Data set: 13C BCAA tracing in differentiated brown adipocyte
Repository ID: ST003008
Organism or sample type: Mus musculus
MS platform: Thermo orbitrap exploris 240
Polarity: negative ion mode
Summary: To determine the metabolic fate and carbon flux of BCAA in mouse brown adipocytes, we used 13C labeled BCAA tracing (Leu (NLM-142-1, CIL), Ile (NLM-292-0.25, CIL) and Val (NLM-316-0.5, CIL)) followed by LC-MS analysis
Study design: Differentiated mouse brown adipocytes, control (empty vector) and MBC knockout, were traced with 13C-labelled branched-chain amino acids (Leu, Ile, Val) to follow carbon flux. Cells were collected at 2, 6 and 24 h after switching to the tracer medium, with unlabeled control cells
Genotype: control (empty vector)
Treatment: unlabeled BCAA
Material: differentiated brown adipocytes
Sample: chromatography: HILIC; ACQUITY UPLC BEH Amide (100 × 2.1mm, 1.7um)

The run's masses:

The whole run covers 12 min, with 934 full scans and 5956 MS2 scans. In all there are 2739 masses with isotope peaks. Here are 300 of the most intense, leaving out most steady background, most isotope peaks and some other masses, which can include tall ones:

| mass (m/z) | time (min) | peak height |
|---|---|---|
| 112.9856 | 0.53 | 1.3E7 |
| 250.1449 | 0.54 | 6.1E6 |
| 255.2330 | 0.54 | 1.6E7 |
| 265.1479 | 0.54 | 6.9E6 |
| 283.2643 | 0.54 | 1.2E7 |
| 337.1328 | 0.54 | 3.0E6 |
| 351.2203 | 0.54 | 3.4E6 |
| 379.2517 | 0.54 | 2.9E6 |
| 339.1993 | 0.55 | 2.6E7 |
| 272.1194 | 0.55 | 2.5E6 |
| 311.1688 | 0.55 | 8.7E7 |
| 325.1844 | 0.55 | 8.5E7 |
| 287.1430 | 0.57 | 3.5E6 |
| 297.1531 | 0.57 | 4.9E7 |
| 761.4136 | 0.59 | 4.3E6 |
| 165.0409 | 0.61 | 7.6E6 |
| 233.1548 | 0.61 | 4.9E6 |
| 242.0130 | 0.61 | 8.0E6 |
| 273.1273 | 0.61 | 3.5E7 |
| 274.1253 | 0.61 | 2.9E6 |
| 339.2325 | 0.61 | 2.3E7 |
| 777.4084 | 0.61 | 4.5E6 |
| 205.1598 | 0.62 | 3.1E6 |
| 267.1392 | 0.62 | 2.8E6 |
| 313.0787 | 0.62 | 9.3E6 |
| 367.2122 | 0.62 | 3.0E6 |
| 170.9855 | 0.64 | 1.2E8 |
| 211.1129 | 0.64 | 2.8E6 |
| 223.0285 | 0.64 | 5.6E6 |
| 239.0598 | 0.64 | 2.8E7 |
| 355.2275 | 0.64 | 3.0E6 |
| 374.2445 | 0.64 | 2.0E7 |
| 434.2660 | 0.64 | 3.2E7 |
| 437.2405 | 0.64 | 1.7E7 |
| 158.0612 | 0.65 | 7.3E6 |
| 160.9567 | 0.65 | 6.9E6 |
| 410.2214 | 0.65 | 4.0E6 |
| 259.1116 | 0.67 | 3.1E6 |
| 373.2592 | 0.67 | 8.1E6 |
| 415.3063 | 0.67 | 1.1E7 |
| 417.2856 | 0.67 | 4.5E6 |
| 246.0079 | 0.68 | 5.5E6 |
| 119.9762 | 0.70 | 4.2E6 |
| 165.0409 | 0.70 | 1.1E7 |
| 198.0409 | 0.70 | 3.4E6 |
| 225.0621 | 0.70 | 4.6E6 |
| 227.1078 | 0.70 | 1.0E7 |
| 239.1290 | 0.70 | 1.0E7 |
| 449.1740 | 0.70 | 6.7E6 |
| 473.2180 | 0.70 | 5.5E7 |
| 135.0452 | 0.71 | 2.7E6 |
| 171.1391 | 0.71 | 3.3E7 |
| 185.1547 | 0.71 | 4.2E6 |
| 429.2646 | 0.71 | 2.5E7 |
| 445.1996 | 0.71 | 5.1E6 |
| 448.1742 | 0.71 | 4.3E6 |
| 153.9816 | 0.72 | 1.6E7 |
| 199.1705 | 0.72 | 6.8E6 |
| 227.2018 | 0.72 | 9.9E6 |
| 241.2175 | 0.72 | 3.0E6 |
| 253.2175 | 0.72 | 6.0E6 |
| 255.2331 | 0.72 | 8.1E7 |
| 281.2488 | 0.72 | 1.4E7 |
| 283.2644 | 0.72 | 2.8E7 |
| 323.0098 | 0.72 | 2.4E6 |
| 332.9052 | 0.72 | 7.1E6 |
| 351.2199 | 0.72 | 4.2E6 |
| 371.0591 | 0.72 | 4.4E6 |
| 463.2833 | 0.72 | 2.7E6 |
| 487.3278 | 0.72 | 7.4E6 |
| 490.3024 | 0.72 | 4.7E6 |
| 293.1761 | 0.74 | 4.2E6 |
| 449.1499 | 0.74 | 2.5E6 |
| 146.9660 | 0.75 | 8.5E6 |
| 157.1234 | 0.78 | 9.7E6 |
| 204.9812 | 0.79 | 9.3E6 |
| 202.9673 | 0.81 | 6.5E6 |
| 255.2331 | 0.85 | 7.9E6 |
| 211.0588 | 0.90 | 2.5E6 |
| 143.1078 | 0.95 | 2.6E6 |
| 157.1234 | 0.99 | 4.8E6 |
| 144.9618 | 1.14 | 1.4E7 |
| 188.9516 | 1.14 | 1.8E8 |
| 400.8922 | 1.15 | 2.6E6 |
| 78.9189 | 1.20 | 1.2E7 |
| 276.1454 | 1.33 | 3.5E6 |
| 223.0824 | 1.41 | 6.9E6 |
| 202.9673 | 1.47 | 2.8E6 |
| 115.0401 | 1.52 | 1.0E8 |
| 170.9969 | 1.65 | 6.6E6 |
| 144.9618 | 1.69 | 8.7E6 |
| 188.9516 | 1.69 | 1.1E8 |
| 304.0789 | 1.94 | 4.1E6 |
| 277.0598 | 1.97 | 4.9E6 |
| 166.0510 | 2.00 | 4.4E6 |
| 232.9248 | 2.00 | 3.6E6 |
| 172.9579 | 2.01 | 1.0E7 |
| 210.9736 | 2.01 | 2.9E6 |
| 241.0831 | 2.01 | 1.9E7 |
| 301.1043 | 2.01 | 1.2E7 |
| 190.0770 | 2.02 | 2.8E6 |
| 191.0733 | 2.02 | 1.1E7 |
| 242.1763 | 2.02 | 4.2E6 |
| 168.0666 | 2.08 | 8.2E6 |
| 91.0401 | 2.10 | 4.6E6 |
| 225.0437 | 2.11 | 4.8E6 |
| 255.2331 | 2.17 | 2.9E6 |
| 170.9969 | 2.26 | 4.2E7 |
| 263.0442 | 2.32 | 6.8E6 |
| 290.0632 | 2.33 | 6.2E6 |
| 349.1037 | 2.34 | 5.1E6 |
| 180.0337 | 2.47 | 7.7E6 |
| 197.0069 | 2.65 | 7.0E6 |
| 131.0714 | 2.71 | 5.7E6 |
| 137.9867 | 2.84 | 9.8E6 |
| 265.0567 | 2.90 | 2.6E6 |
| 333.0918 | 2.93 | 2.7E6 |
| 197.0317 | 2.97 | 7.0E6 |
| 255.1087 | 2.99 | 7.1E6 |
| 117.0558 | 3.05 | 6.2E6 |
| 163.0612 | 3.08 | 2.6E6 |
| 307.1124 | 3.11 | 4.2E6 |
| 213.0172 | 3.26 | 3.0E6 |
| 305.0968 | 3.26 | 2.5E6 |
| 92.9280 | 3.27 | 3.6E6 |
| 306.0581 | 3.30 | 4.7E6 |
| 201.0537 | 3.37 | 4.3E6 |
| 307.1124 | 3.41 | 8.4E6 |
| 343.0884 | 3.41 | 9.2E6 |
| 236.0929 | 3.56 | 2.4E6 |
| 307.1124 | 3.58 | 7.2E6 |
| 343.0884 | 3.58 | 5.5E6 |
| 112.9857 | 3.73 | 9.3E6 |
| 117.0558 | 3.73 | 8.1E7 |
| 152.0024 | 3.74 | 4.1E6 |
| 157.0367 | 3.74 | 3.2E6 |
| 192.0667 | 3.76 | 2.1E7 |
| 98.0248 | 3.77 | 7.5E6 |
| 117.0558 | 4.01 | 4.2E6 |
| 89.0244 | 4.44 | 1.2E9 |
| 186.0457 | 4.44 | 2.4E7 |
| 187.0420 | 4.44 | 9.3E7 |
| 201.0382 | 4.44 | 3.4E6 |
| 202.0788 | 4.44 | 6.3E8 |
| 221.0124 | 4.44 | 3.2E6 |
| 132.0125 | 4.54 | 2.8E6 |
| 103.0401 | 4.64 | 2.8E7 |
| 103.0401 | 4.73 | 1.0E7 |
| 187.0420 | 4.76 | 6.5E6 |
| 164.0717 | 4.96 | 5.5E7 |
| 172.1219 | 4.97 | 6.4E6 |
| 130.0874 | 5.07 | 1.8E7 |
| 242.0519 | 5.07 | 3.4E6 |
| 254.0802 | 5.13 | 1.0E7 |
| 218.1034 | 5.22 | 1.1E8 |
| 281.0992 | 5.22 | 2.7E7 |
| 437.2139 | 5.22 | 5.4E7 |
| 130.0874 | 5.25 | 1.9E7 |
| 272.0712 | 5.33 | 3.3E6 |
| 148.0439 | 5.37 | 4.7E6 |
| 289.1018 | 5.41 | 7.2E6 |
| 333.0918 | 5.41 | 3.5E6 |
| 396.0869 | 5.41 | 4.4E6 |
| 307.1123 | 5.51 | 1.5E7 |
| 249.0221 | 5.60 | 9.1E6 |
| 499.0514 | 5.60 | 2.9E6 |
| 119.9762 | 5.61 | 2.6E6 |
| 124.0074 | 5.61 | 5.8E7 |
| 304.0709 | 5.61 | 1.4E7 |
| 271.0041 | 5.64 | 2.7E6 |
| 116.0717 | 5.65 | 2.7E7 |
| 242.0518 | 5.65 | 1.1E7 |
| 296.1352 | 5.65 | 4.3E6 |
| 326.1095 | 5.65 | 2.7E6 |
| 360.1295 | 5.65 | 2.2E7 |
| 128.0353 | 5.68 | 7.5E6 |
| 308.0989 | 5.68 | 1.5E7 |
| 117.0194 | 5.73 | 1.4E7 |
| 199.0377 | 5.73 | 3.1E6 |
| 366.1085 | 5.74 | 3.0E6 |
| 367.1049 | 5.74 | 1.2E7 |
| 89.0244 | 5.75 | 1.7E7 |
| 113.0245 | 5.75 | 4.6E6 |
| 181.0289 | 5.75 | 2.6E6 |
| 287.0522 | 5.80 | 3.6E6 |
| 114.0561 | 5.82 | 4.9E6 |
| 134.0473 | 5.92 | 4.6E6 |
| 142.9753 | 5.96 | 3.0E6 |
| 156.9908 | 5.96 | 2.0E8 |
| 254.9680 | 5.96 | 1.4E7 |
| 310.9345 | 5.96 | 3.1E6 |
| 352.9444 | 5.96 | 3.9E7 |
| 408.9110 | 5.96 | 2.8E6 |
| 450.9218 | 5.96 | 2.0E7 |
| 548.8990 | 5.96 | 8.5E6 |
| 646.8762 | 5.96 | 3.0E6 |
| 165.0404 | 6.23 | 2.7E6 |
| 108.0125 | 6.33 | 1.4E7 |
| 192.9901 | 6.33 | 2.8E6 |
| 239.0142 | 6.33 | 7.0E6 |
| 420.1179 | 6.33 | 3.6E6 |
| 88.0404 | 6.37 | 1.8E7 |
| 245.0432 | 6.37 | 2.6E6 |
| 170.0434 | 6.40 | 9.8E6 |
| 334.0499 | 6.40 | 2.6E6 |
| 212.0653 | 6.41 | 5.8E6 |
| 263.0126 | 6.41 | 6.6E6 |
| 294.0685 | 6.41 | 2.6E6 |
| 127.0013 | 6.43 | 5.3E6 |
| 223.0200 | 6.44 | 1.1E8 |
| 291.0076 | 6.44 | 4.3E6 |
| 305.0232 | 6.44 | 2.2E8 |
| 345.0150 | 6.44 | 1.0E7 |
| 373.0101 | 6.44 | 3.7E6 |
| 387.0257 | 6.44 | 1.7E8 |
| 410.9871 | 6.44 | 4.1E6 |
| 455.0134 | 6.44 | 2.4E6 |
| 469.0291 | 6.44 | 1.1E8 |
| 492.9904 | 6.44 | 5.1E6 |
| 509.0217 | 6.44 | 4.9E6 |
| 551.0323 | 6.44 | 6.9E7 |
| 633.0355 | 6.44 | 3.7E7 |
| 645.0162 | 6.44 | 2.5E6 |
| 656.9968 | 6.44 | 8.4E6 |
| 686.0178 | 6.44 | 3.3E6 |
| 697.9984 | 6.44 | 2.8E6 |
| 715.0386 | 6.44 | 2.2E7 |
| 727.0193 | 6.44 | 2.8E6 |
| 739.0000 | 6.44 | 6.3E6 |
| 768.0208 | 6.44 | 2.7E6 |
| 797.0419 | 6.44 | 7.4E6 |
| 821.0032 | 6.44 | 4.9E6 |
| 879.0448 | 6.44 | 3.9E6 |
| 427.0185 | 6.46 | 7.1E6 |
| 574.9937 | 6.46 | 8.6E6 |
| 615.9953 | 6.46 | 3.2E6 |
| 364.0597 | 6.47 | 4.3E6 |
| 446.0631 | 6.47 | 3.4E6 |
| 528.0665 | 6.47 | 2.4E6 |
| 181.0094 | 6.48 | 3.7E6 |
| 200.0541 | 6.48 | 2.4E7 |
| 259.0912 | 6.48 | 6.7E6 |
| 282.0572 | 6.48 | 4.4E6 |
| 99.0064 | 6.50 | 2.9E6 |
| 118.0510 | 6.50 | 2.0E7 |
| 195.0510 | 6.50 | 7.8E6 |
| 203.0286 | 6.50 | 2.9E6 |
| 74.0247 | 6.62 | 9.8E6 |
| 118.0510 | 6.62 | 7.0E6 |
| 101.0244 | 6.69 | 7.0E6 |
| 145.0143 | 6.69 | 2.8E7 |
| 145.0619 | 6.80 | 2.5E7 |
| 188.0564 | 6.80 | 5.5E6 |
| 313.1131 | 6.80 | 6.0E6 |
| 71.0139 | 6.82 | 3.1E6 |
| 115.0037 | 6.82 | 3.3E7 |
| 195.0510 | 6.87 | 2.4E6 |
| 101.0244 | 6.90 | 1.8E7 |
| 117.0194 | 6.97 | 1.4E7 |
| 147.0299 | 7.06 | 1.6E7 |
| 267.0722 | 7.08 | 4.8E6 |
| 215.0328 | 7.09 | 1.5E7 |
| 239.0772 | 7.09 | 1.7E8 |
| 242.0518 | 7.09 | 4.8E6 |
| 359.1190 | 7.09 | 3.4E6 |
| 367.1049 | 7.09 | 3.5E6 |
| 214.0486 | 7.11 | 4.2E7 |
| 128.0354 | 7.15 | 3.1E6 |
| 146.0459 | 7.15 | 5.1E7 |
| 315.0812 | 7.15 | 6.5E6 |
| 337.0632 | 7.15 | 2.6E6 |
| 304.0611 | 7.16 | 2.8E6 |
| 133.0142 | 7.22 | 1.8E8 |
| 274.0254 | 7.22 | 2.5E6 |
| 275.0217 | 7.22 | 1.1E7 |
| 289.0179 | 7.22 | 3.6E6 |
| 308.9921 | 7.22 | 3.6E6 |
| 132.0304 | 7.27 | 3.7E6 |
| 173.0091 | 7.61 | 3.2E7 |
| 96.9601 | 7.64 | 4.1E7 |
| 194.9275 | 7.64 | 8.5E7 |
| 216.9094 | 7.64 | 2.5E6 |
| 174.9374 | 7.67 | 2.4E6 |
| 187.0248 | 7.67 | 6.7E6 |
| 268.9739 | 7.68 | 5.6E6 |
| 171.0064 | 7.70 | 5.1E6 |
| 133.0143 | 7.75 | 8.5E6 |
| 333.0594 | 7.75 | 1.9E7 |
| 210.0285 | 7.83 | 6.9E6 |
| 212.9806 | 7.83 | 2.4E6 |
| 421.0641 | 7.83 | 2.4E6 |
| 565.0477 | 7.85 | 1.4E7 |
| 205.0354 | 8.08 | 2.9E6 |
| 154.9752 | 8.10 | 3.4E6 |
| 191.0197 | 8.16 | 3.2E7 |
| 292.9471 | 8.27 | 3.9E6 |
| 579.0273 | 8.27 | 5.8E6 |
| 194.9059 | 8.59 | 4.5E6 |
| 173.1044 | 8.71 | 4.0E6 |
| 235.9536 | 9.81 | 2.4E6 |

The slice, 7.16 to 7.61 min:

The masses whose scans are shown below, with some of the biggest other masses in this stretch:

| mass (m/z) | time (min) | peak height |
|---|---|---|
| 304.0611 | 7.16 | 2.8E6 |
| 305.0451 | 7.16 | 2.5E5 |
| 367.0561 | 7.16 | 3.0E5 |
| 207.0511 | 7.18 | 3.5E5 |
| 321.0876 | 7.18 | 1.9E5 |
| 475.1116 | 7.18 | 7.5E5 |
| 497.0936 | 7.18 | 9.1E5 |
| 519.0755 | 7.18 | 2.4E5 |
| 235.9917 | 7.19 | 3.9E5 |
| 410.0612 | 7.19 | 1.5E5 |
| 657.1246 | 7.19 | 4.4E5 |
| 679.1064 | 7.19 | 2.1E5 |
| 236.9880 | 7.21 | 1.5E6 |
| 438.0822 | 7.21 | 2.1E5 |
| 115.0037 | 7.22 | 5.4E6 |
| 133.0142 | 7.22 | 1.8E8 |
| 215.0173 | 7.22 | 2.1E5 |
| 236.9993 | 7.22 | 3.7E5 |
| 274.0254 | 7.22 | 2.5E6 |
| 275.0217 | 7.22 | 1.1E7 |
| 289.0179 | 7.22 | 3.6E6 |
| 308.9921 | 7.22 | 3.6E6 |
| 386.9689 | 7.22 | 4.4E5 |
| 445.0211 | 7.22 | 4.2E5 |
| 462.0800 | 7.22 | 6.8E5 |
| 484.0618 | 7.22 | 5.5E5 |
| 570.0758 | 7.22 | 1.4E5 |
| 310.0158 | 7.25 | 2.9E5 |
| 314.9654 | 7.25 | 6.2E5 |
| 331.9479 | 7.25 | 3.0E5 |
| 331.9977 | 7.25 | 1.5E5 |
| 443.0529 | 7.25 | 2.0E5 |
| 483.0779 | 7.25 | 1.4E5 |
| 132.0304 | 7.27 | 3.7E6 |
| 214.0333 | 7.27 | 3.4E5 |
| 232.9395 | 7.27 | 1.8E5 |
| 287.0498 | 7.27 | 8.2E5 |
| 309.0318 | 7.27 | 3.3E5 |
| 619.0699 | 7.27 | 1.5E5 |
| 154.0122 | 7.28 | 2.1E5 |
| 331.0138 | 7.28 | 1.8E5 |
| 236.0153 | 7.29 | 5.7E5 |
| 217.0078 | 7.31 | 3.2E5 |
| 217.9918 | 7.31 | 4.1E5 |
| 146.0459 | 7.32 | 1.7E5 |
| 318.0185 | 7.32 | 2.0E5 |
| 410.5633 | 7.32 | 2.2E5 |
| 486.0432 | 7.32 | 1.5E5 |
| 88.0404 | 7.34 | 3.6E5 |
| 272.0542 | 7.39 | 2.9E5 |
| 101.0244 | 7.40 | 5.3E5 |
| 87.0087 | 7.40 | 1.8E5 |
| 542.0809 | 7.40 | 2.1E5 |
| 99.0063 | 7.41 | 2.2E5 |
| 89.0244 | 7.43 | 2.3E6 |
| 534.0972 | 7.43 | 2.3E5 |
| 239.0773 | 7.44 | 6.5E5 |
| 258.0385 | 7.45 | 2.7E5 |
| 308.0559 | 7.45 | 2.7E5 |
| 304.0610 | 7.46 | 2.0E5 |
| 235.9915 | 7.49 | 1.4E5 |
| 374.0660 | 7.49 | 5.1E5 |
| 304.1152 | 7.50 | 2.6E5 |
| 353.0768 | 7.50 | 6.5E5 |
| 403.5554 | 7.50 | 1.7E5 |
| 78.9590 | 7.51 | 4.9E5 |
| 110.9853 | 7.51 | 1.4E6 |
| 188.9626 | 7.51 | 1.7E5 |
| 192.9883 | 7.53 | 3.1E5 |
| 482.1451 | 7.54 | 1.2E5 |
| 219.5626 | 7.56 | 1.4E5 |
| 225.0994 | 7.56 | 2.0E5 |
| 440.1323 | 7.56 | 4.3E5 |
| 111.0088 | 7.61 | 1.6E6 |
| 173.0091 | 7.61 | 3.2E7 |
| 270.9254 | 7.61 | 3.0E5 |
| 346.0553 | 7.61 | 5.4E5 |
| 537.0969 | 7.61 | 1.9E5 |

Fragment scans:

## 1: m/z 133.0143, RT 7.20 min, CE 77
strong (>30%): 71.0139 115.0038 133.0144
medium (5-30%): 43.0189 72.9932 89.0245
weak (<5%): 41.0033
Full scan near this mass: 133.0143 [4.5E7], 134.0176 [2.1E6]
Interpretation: C4H6O5, seen as [M-H]-. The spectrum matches Malic acid, O=C(O)CC(O)C(=O)O (MSI level 2). Belongs to Hydroxy acids and derivatives.
Peaks: m/z 41.0033 C2HO- (C2H4O4 lost); m/z 43.0189 C2H3O- (C2H2O4 lost); m/z 71.0139 C3H3O2- (CH2O3 lost); m/z 72.9932 C2HO3- (C2H4O2 lost); m/z 89.0245 C3H5O3- (CO2 lost); m/z 115.0038 C4H3O4- (H2O lost); m/z 133.0144 C4H5O5- (precursor)

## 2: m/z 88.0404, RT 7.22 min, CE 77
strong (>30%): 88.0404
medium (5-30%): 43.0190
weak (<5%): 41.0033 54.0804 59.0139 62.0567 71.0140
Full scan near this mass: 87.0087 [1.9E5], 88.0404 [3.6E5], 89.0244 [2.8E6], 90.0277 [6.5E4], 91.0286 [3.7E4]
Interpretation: Composition C3H6NO2-; not identified further. Possibly formed in the source. Confidence 1.00.
Peaks: m/z 41.0033 C2HO- (CH5NO lost); m/z 43.0190 C2H3O- (CH3NO lost); m/z 59.0139 C2H3O2- (CH3N lost); m/z 71.0140 C3H3O2- (NH3 lost); m/z 88.0404 C3H6NO2- (precursor)

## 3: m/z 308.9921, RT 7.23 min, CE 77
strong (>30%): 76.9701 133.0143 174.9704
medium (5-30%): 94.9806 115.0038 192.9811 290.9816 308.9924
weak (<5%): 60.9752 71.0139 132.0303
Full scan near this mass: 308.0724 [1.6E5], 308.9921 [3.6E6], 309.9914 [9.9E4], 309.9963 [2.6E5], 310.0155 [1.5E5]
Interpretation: Level 4: C9H10O10S | [M-H]-.
Peaks: m/z 71.0139 C3H3O2-; m/z 76.9701 CHO2S-; m/z 94.9806 CH3O3S-; m/z 115.0038 C4H3O4- (C5H6O6S lost); m/z 133.0143 C4H5O5- (C5H4O5S lost); m/z 174.9704 C5H3O5S- (C4H6O5 lost); m/z 192.9811 C5H5O6S- (C4H4O4 lost); m/z 290.9816 C9H7O9S- (H2O lost); m/z 308.9924 C9H9O10S- (precursor)

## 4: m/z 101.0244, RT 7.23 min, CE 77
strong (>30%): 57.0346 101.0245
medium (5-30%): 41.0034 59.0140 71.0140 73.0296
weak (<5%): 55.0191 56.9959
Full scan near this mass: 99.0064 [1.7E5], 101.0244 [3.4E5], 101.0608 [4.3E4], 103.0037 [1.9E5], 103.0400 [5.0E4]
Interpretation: Composition C4H5O3-; not identified further. Confidence 1.00.
Peaks: m/z 41.0034 C2HO- (C2H4O2 lost); m/z 57.0346 C3H5O- (CO2 lost); m/z 59.0140 C2H3O2- (C2H2O lost); m/z 71.0140 C3H3O2- (CH2O lost); m/z 73.0296 C3H5O2- (CO lost); m/z 101.0245 C4H5O3- (precursor)

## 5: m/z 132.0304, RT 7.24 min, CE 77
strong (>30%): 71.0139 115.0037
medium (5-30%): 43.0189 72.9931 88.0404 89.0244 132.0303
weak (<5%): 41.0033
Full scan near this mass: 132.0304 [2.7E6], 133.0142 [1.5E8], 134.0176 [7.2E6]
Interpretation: Composition C4H6NO4-; not identified further. Confidence 1.00.
Peaks: m/z 43.0189 C2H3O- (C2H3NO3 lost); m/z 71.0139 C3H3O2- (CH3NO2 lost); m/z 72.9931 C2HO3- (C2H5NO lost); m/z 88.0404 C3H6NO2- (CO2 lost); m/z 89.0244 C3H5O3- (HNCO lost); m/z 115.0037 C4H3O4- (NH3 lost); m/z 132.0303 C4H6NO4- (precursor)

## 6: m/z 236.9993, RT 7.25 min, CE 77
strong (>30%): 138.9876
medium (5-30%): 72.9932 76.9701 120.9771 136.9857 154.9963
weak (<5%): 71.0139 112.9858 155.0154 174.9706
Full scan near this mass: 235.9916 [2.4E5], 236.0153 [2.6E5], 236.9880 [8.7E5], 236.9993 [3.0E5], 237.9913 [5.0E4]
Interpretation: Reads as inorganic or metal-containing ion. Confidence 0.80. The spectrum may be mixed.

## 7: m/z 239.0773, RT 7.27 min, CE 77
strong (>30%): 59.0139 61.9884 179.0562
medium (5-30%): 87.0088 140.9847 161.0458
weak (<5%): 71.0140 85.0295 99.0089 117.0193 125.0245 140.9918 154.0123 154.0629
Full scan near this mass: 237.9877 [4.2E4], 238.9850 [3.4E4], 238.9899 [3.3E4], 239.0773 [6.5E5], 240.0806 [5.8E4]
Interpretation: Composition C8H15O8-; not identified further. Confidence 1.00.
Peaks: m/z 59.0139 C2H3O2- (C6H12O6 lost); m/z 71.0140 C3H3O2- (C5H12O6 lost); m/z 87.0088 C3H3O3- (C5H12O5 lost); m/z 161.0458 C6H9O5- (C2H6O3 lost); m/z 179.0562 C6H11O6- (C2H4O2 lost)

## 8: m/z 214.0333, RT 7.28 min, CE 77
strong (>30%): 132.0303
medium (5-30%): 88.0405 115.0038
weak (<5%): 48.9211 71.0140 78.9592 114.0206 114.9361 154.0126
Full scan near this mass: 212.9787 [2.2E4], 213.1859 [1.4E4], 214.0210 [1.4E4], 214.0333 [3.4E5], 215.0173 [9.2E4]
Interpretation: Elutes with scan 5, and together they fit one molecule, C4H7NO4, as [M-H]- there and [M-H+CH3COONa]- here. The ion is then C6H9NNaO6-.
Peaks: m/z 71.0140 C3H3O2- (C3H6NNaO4 lost); m/z 88.0405 C3H6NO2- (C3H3NaO4 lost); m/z 115.0038 C4H3O4- (C2H6NNaO2 lost); m/z 132.0303 C4H6NO4- (C2H3NaO2 lost); m/z 154.0126 C4H5NNaO4- (C2H4O2 lost)

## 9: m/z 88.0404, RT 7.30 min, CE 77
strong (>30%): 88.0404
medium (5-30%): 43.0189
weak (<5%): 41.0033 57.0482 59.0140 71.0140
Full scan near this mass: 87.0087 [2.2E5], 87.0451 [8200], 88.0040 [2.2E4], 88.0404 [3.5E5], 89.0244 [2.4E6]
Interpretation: Composition C3H6NO2-; not identified further. Possibly formed in the source. Confidence 1.00.
Peaks: m/z 41.0033 C2HO- (CH5NO lost); m/z 43.0189 C2H3O- (CH3NO lost); m/z 59.0140 C2H3O2- (CH3N lost); m/z 71.0140 C3H3O2- (NH3 lost); m/z 88.0404 C3H6NO2- (precursor)

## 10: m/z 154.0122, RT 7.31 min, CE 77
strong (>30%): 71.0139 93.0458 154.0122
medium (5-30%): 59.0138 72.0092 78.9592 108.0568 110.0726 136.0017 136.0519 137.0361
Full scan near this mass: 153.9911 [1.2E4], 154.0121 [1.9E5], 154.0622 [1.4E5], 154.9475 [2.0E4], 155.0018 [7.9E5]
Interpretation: Elutes with scan 5, and together they fit one molecule, C4H7NO4, as [M-H]- there and [M+Na-2H]- here. [M+Na-2H]- of C4H7NO4, probably Aspartic acid, NC(CC(=O)O)C(=O)O. Confidence 0.88. Class: Carboxylic acids and derivatives. Another ion of the same compound would help confirm this.
Peaks: m/z 59.0138 C2H3O2- acetate or sugar cross-ring ion; m/z 71.0139 C3H3O2- (CH2NNaO2 lost); m/z 72.0092 C2H2NO2- (C2H3NaO2 lost); m/z 136.0017 C4H3NNaO3- (H2O lost); m/z 154.0122 C4H5NNaO4- (precursor)

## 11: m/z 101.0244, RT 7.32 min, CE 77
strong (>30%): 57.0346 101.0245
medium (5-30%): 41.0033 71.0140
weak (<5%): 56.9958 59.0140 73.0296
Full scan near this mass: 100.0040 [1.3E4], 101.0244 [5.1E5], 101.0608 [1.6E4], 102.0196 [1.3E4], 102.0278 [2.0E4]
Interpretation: Composition C4H5O3-; not identified further. Confidence 1.00.
Peaks: m/z 41.0033 C2HO- (C2H4O2 lost); m/z 57.0346 C3H5O- (CO2 lost); m/z 71.0140 C3H3O2- (CH2O lost); m/z 73.0296 C3H5O2- (CO lost); m/z 101.0245 C4H5O3- (precursor)

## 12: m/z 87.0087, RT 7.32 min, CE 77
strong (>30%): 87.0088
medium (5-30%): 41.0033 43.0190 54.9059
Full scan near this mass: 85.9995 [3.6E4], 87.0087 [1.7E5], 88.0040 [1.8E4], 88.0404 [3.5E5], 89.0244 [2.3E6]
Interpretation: Composition C3H3O3-; not identified further. Confidence 1.00.
Peaks: m/z 41.0033 C2HO- (CH2O2 lost); m/z 43.0190 C2H3O- (CO2 lost); m/z 87.0088 C3H3O3- (precursor)

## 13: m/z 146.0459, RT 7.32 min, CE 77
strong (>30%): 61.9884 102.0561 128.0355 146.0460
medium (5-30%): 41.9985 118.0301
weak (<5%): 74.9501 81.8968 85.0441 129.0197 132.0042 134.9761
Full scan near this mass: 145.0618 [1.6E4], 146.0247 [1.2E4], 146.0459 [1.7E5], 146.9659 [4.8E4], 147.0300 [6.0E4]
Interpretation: Composition C5H8NO4-; not identified further. Confidence 1.00. Class: Carboxylic acids and derivatives.
Peaks: m/z 41.9985 CNO- (C4H8O3 lost); m/z 102.0561 C4H8NO2- (CO2 lost); m/z 128.0355 C5H6NO3- (H2O lost); m/z 129.0197 C5H5O4- (NH3 lost); m/z 146.0460 C5H8NO4- (precursor)

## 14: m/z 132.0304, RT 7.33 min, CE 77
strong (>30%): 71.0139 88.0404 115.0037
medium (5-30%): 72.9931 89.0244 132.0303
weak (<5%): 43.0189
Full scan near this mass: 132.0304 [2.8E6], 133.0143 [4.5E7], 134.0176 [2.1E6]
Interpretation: Appears at about the same time as scan 10, and the two masses fit one molecule, C4H7NO4, as [M+Na-2H]- there and [M-H]- here. That would make the ion C4H6NO4-.
Peaks: m/z 43.0189 C2H3O- (C2H3NO3 lost); m/z 71.0139 C3H3O2- (CH3NO2 lost); m/z 72.9931 C2HO3- (C2H5NO lost); m/z 88.0404 C3H6NO2- (CO2 lost); m/z 89.0244 C3H5O3- (HNCO lost); m/z 115.0037 C4H3O4- (NH3 lost); m/z 132.0303 C4H6NO4- (precursor)

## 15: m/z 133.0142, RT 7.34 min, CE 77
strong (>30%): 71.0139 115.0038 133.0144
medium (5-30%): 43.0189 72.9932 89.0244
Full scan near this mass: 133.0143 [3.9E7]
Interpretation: Neutral formula C4H6O5 ([M-H]-); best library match Malic acid, SMILES O=C(O)CC(O)C(=O)O.
Peaks: m/z 43.0189 C2H3O- (C2H2O4 lost); m/z 71.0139 C3H3O2- (CH2O3 lost); m/z 72.9932 C2HO3- (C2H4O2 lost); m/z 89.0244 C3H5O3- (CO2 lost); m/z 115.0038 C4H3O4- (H2O lost); m/z 133.0144 C4H5O5- (precursor)

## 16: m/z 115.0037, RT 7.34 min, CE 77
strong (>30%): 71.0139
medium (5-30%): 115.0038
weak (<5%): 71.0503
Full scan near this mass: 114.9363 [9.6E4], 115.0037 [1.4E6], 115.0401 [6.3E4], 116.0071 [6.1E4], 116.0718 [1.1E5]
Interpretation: Comes out with scan 1, and together they fit one molecule, C4H6O5, as [M-H]- there and [M-H-H2O]- here. That would make the ion C4H3O4-.
Peaks: m/z 71.0139 C3H3O2- (CO2 lost); m/z 115.0038 C4H3O4- (precursor)

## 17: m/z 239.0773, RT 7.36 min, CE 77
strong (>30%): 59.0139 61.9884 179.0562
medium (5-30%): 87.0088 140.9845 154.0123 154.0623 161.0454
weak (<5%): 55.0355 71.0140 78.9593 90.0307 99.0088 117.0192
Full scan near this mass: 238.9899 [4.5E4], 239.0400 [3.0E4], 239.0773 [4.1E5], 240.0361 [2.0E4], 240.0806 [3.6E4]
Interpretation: Composition C8H15O8-; not identified further. Confidence 1.00.
Peaks: m/z 59.0139 C2H3O2- (C6H12O6 lost); m/z 87.0088 C3H3O3- (C5H12O5 lost); m/z 117.0192 C4H5O4- (C4H10O4 lost); m/z 161.0454 C6H9O5- (C2H6O3 lost); m/z 179.0562 C6H11O6- (C2H4O2 lost)

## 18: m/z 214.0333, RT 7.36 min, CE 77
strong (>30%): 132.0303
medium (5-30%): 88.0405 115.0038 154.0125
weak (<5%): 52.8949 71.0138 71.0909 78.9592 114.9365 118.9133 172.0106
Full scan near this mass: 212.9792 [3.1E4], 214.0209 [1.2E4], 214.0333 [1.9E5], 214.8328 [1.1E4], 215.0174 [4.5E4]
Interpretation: Appears at about the same time as scan 10, and together they fit one molecule, C4H7NO4, as [M+Na-2H]- there and [M-H+CH3COONa]- here. The ion is then C6H9NNaO6-.
Peaks: m/z 88.0405 C3H6NO2- (C3H3NaO4 lost); m/z 115.0038 C4H3O4- (C2H6NNaO2 lost); m/z 132.0303 C4H6NO4- (C2H3NaO2 lost); m/z 154.0125 C4H5NNaO4- (C2H4O2 lost)

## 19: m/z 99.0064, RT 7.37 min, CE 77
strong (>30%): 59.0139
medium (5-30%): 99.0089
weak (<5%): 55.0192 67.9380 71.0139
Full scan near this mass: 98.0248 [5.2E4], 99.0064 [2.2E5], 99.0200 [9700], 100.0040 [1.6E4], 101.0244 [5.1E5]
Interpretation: Ion C4H3O3-, likely [M-H]- of C4H4O3; structure open. Confidence 0.84.

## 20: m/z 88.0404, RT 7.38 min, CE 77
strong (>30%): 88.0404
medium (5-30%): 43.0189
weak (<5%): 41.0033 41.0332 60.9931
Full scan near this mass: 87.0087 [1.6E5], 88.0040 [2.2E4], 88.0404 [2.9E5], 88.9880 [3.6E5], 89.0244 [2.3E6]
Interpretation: Composition C3H6NO2-; not identified further. Possibly formed in the source. Confidence 0.99.
Peaks: m/z 41.0033 C2HO- (CH5NO lost); m/z 43.0189 C2H3O- (CH3NO lost); m/z 88.0404 C3H6NO2- (precursor)

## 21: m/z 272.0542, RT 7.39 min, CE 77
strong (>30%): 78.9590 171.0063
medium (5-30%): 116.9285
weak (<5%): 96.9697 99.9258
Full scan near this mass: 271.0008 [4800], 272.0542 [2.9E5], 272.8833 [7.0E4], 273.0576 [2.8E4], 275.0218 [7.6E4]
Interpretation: Ion C7H15NO8P-, likely [M-H]- of C7H16NO8P; structure open. Confidence 0.99.
Peaks: m/z 78.9590 O3P- (C7H15NO5 lost); m/z 171.0063 C3H8O6P- (C4H7NO2 lost)

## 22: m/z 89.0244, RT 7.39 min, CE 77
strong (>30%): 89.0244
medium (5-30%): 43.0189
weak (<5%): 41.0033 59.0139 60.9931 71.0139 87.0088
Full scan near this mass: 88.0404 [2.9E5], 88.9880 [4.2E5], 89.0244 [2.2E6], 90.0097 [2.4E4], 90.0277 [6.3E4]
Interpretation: Composition C3H5O3-; not identified further. Confidence 1.00.
Peaks: m/z 41.0033 C2HO- (CH4O2 lost); m/z 43.0189 C2H3O- (CH2O2 lost); m/z 59.0139 C2H3O2- (CH2O lost); m/z 60.9931 CHO3- (C2H4 lost); m/z 71.0139 C3H3O2- (H2O lost); m/z 89.0244 C3H5O3- (precursor)

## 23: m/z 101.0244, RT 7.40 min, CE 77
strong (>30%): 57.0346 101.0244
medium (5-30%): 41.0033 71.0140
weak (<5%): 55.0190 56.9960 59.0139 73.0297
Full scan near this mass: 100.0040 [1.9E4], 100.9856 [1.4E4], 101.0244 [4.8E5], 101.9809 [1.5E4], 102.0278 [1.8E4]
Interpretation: Composition C4H5O3-; not identified further. Confidence 1.00.
Peaks: m/z 41.0033 C2HO- (C2H4O2 lost); m/z 57.0346 C3H5O- (CO2 lost); m/z 59.0139 C2H3O2- (C2H2O lost); m/z 71.0140 C3H3O2- (CH2O lost); m/z 73.0297 C3H5O2- (CO lost)

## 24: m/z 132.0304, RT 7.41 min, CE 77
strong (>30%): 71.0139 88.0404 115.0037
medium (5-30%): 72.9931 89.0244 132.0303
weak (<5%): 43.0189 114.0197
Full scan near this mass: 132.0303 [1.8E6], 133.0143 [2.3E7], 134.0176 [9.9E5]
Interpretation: Comes out with scan 10, and together they fit one molecule, C4H7NO4, as [M+Na-2H]- there and [M-H]- here. The ion is then C4H6NO4-.
Peaks: m/z 43.0189 C2H3O- (C2H3NO3 lost); m/z 71.0139 C3H3O2- (CH3NO2 lost); m/z 72.9931 C2HO3- (C2H5NO lost); m/z 88.0404 C3H6NO2- (CO2 lost); m/z 89.0244 C3H5O3- (HNCO lost); m/z 115.0037 C4H3O4- (NH3 lost); m/z 132.0303 C4H6NO4- (precursor)

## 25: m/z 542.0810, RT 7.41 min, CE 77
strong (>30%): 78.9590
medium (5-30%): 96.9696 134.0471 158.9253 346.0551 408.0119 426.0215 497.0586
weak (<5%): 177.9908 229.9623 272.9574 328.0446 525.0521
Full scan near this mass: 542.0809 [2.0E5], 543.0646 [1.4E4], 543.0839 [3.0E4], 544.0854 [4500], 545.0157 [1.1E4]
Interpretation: Ion C14H22N7O12P2-, likely [M-H]- of C14H23N7O12P2; structure open. Confidence 0.91. Class: Purine nucleotides.
Peaks: m/z 78.9590 O3P-; m/z 96.9696 H2O4P-; m/z 134.0471 C5H4N5-; m/z 272.9574 C5H7O9P2-; m/z 408.0119 C10H12N5O9P2- (C4H10N2O3 lost); m/z 497.0586 C13H19N6O11P2- (CH3NO lost)

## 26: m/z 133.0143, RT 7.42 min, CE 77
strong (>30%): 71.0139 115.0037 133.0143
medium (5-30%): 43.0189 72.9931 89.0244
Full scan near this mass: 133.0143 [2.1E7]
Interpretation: [M-H]-, C4H6O5, O=C(O)CC(O)C(=O)O, Malic acid [level 2].
Peaks: m/z 43.0189 C2H3O- (C2H2O4 lost); m/z 71.0139 C3H3O2- (CH2O3 lost); m/z 72.9931 C2HO3- (C2H4O2 lost); m/z 89.0244 C3H5O3- (CO2 lost); m/z 115.0037 C4H3O4- (H2O lost); m/z 133.0143 C4H5O5- (precursor)

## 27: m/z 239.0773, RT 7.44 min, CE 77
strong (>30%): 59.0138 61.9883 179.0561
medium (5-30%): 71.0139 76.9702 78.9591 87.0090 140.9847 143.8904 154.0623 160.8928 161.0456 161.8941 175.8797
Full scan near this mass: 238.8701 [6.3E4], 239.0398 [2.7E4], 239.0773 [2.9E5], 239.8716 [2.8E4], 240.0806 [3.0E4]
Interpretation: Composition C8H15O8-; not identified further. Confidence 1.00.
Peaks: m/z 59.0138 C2H3O2- (C6H12O6 lost); m/z 71.0139 C3H3O2- (C5H12O6 lost); m/z 87.0090 C3H3O3- (C5H12O5 lost); m/z 161.0456 C6H9O5- (C2H6O3 lost); m/z 179.0561 C6H11O6- (C2H4O2 lost)

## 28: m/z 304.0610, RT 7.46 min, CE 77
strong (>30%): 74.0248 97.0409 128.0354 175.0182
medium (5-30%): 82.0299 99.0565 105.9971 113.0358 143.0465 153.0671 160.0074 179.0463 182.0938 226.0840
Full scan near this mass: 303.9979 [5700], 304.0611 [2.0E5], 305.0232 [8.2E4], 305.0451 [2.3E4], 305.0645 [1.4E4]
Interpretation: Ion formula probably C10H14N3O6S-. Confidence 0.85. Class: Carboxylic acids and derivatives.
Peaks: m/z 74.0248 C2H4NO2-; m/z 82.0299 C4H4NO-; m/z 97.0409 C4H5N2O-; m/z 99.0565 C4H7N2O-; m/z 105.9971 C2H4NO2S- (C8H10N2O4 lost); m/z 113.0358 C4H5N2O2- (C6H9NO4S lost); m/z 128.0354 C5H6NO3- (C5H8N2O3S lost); m/z 143.0465 C5H7N2O3- (C5H7NO3S lost); m/z 153.0671 C7H9N2O2- (C3H5NO4S lost); m/z 160.0074 C5H6NO3S- (C5H8N2O3 lost); m/z 175.0182 C5H7N2O3S- (C5H7NO3 lost); m/z 179.0463 C8H7N2O3- (C2H7NO3S lost); m/z 182.0938 C8H12N3O2- (C2H2O4S lost); m/z 226.0840 C9H12N3O4- (CH2O2S lost)

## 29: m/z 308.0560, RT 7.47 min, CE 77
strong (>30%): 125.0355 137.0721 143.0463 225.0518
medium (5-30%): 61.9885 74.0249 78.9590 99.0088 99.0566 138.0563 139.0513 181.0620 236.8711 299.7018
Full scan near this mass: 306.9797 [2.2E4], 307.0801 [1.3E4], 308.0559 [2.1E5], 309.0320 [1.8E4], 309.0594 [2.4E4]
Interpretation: The ion is best explained as C9H14N3O7S-.
Peaks: m/z 74.0249 C2H4NO2-; m/z 99.0088 C4H3O3-; m/z 99.0566 C4H7N2O-; m/z 125.0355 C5H5N2O2- (C4H9NO5S lost); m/z 137.0721 C7H9N2O- (C2H5NO6S lost); m/z 138.0563 C7H8NO2- (C2H6N2O5S lost); m/z 139.0513 C6H7N2O2- (C3H7NO5S lost); m/z 143.0463 C5H7N2O3- (C4H7NO4S lost); m/z 181.0620 C8H9N2O3- (CH5NO4S lost); m/z 225.0518 C9H9N2O5-

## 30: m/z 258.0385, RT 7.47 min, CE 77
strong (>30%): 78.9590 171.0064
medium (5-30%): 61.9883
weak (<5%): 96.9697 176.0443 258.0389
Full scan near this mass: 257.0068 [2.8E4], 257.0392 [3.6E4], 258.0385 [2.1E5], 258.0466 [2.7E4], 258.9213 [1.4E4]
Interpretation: Composition C6H13NO8P-; not identified further. Confidence 1.00.
Peaks: m/z 78.9590 O3P- (C6H13NO5 lost); m/z 171.0064 C3H8O6P- (C3H5NO2 lost); m/z 258.0389 C6H13NO8P- (precursor)

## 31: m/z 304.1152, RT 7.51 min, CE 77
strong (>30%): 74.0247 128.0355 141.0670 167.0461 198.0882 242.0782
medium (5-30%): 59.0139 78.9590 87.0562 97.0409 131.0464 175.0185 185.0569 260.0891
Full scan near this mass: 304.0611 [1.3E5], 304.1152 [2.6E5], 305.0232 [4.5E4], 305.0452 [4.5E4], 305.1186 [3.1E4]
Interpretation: Ion C11H18N3O7-, likely [M-H]- of C11H19N3O7; structure open. Confidence 0.99.
Peaks: m/z 59.0139 C2H3O2-; m/z 74.0247 C2H4NO2-; m/z 87.0562 C3H7N2O-; m/z 97.0409 C4H5N2O-; m/z 128.0355 C5H6NO3- (C6H12N2O4 lost); m/z 131.0464 C4H7N2O3- (C7H11NO4 lost); m/z 141.0670 C6H9N2O2- (C5H9NO5 lost); m/z 167.0461 C7H7N2O3- (C4H11NO4 lost); m/z 185.0569 C7H9N2O4- (C4H9NO3 lost); m/z 198.0882 C8H12N3O3- (C3H6O4 lost); m/z 242.0782 C9H12N3O5- (C2H6O2 lost); m/z 260.0891 C9H14N3O6- (C2H4O lost)
Chance of each structure for C11H19N3O7 [M-H]-: Glu-Thr-Gly, CC(O)C(NC(=O)C(N)CCC(=O)O)C(=O)NCC(=O)O (0.20); gamma-Glu-Thr-Gly, CC(O)C(NC(=O)CCC(N)C(=O)O)C(=O)NCC(=O)O (0.09); not listed (0.71)

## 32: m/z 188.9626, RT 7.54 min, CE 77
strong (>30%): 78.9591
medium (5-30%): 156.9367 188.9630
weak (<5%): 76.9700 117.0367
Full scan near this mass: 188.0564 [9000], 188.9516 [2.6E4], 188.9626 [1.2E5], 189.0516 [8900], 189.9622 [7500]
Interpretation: Ion formula probably C2H6O6PS-. Confidence 0.69.
Peaks: m/z 78.9591 O3P- (C2H6O3S lost); m/z 156.9367 CH2O5PS- (CH4O lost); m/z 188.9630 C2H6O6PS- (precursor)
Chance of each structure for C2H7O6PS [M-H]-: methoxysulfonylmethylphosphonic acid, COS(=O)(=O)CP(=O)(O)O (0.18); COP(=O)(O)CS(=O)(=O)O (in silico) (0.06); not listed (0.76)

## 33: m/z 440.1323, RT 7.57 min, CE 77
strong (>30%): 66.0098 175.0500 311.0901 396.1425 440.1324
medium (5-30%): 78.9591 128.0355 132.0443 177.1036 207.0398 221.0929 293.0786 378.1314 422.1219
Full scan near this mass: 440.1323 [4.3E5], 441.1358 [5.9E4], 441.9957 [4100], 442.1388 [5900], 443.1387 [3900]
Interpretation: Tentative: folic acid (C19H19N7O6, [M-H]-), C(CCC(=O)O)(NC(=O)c1ccc(NCc2cnc3[nH]c(N)nc(=O)c3n2)cc1)C(=O)O, or a close isomer. Belongs to Organic acids and derivatives > Carboxylic acids and derivatives.
Peaks: m/z 128.0355 C5H6NO3-; m/z 132.0443 C6H4N4-•; m/z 175.0500 C7H5N5O-•; m/z 177.1036 C10H13N2O-; m/z 207.0398 C7H5N5O3-•; m/z 221.0929 C11H13N2O3-; m/z 311.0901 C14H11N6O3- (C5H7NO3 lost); m/z 378.1314 C18H16N7O3- (CH2O3 lost); m/z 396.1425 C18H18N7O4- (CO2 lost); m/z 422.1219 C19H16N7O5- (H2O lost); m/z 440.1324 C19H18N7O6- (precursor)

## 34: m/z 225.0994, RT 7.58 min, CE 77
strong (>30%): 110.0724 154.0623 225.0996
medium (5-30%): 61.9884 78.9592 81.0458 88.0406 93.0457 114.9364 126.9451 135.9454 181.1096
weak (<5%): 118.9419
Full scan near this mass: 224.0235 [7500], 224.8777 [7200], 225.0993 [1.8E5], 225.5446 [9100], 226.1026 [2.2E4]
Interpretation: Ion C9H13N4O3-, likely [M-H]- of C9H14N4O3; structure open. Confidence 0.92.
Peaks: m/z 81.0458 C4H5N2- (C5H8N2O3 lost); m/z 88.0406 C3H6NO2- (C6H7N3O lost); m/z 93.0457 C5H5N2- (C4H8N2O3 lost); m/z 110.0724 C5H8N3- (C4H5NO3 lost); m/z 154.0623 C6H8N3O2- (C3H5NO lost); m/z 181.1096 C8H13N4O- (CO2 lost); m/z 225.0996 C9H13N4O3- (precursor)
Chance of each structure for C9H14N4O3 [M-H]-: Alanylhistidine, CC(N)C(=O)NC(Cc1cnc[nH]1)C(=O)O (0.42); Carnosine, NCCC(=O)NC(Cc1cnc[nH]1)C(=O)O (0.34); not listed (0.24)

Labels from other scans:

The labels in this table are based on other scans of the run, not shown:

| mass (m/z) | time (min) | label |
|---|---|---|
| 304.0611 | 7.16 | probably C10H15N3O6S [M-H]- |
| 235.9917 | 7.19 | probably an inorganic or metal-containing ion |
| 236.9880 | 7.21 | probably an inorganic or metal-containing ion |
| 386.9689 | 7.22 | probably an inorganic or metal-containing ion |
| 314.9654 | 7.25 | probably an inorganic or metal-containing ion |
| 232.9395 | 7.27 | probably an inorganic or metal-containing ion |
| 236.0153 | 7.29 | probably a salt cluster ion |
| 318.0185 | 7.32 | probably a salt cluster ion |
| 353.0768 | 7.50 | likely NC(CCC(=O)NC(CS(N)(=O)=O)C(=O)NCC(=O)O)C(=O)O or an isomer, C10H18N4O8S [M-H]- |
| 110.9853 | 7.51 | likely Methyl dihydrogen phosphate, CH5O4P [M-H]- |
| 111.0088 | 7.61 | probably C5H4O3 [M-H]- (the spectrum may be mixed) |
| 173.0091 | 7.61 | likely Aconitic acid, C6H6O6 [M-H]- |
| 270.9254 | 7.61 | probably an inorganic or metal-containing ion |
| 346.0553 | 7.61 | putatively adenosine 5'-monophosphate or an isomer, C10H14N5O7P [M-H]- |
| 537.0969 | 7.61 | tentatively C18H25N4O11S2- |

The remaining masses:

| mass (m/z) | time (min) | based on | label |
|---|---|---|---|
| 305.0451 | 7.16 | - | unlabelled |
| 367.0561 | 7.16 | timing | probably [M+NO3]- of the molecule that gives 304.0611 (C10H15N3O6S) |
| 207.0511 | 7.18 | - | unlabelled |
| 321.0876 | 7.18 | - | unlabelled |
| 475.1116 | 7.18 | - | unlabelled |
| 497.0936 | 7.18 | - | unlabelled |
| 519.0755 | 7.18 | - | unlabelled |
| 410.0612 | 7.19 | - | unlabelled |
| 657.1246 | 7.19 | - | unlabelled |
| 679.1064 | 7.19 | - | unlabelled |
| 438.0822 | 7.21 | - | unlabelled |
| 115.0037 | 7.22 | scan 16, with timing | probably [M-H-H2O]- of the molecule that gives 133.0142 (putatively Malic acid) |
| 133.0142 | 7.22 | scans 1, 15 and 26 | putatively Malic acid, C4H6O5 [M-H]- |
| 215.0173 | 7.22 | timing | probably [M-H+CH3COONa]- of the molecule that gives 133.0142 (putatively Malic acid) |
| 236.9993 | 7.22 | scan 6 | probably an inorganic or metal-containing ion |
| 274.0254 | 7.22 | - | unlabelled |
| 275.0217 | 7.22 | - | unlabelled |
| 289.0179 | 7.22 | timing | probably [2M+Na-2H]- of the molecule that gives 133.0142 (putatively Malic acid) |
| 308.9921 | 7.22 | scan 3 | probably C9H10O10S [M-H]- |
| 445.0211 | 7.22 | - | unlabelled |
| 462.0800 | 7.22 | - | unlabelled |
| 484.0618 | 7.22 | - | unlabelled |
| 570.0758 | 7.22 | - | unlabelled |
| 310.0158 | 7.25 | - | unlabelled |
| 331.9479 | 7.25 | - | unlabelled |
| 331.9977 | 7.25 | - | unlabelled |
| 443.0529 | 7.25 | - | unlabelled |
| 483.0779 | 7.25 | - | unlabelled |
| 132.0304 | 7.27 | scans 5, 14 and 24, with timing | probably [M-H]- of the molecule that gives 154.0122 (likely Aspartic acid) |
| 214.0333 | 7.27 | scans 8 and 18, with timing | probably [M-H+CH3COONa]- of the molecule that gives 154.0122 (likely Aspartic acid) |
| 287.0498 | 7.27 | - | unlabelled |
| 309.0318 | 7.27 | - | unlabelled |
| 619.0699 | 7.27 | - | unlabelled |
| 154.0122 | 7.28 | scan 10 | likely Aspartic acid, C4H7NO4 [M+Na-2H]- |
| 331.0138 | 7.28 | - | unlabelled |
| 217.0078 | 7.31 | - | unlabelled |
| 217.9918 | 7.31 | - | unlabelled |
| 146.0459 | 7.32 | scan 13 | C5H8NO4- |
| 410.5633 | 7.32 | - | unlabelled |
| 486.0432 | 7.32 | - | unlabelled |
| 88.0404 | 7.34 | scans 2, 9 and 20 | C3H6NO2- |
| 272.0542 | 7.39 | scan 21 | probably C7H16NO8P [M-H]- |
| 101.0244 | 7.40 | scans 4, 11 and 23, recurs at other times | C4H5O3- (perhaps background, or a peak's tail) |
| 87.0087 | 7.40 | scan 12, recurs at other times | C3H3O3- (perhaps background, or a peak's tail) |
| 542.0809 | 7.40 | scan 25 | probably C14H23N7O12P2 [M-H]- |
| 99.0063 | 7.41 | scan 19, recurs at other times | probably C4H4O3 [M-H]- (perhaps background, or a peak's tail) |
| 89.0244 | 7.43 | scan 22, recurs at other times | C3H5O3- (perhaps background, or a peak's tail) |
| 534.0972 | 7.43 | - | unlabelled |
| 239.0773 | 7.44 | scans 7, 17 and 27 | C8H15O8- |
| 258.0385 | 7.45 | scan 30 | C6H13NO8P- |
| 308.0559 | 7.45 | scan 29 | C9H14N3O7S- |
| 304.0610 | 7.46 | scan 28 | tentatively C10H14N3O6S- |
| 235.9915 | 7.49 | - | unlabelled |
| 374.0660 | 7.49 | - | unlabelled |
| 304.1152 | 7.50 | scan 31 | probably C11H19N3O7 [M-H]- |
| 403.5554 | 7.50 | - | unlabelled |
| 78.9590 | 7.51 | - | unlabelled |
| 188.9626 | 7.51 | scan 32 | tentatively C2H6O6PS- |
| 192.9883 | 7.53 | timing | probably [M-H+CH3COONa]- of the molecule that gives 110.9853 (likely Methyl dihydrogen phosphate) |
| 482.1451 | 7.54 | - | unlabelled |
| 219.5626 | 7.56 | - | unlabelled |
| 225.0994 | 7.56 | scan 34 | probably C9H14N4O3 [M-H]- |
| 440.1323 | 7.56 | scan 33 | tentatively folic acid or an isomer, C19H19N7O6 [M-H]- |

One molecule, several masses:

- At 7.16 min, 2 masses probably come from one molecule, C10H15N3O6S: 304.0611 [M-H]- and 367.0561 [M+NO3]-.
- At 7.22 min, 4 masses probably come from one molecule, putatively Malic acid (C4H6O5): 133.0142 [M-H]-, 215.0173 [M-H+CH3COONa]-, 115.0037 [M-H-H2O]- and 289.0179 [2M+Na-2H]-.
- At 7.28 min, 3 masses probably come from one molecule, likely Aspartic acid (C4H7NO4): 154.0122 [M+Na-2H]-, 132.0304 [M-H]- and 214.0333 [M-H+CH3COONa]-.
- At 7.51 min, 2 masses probably come from one molecule, likely Methyl dihydrogen phosphate (CH5O4P): 110.9853 [M-H]- and 192.9883 [M-H+CH3COONa]-.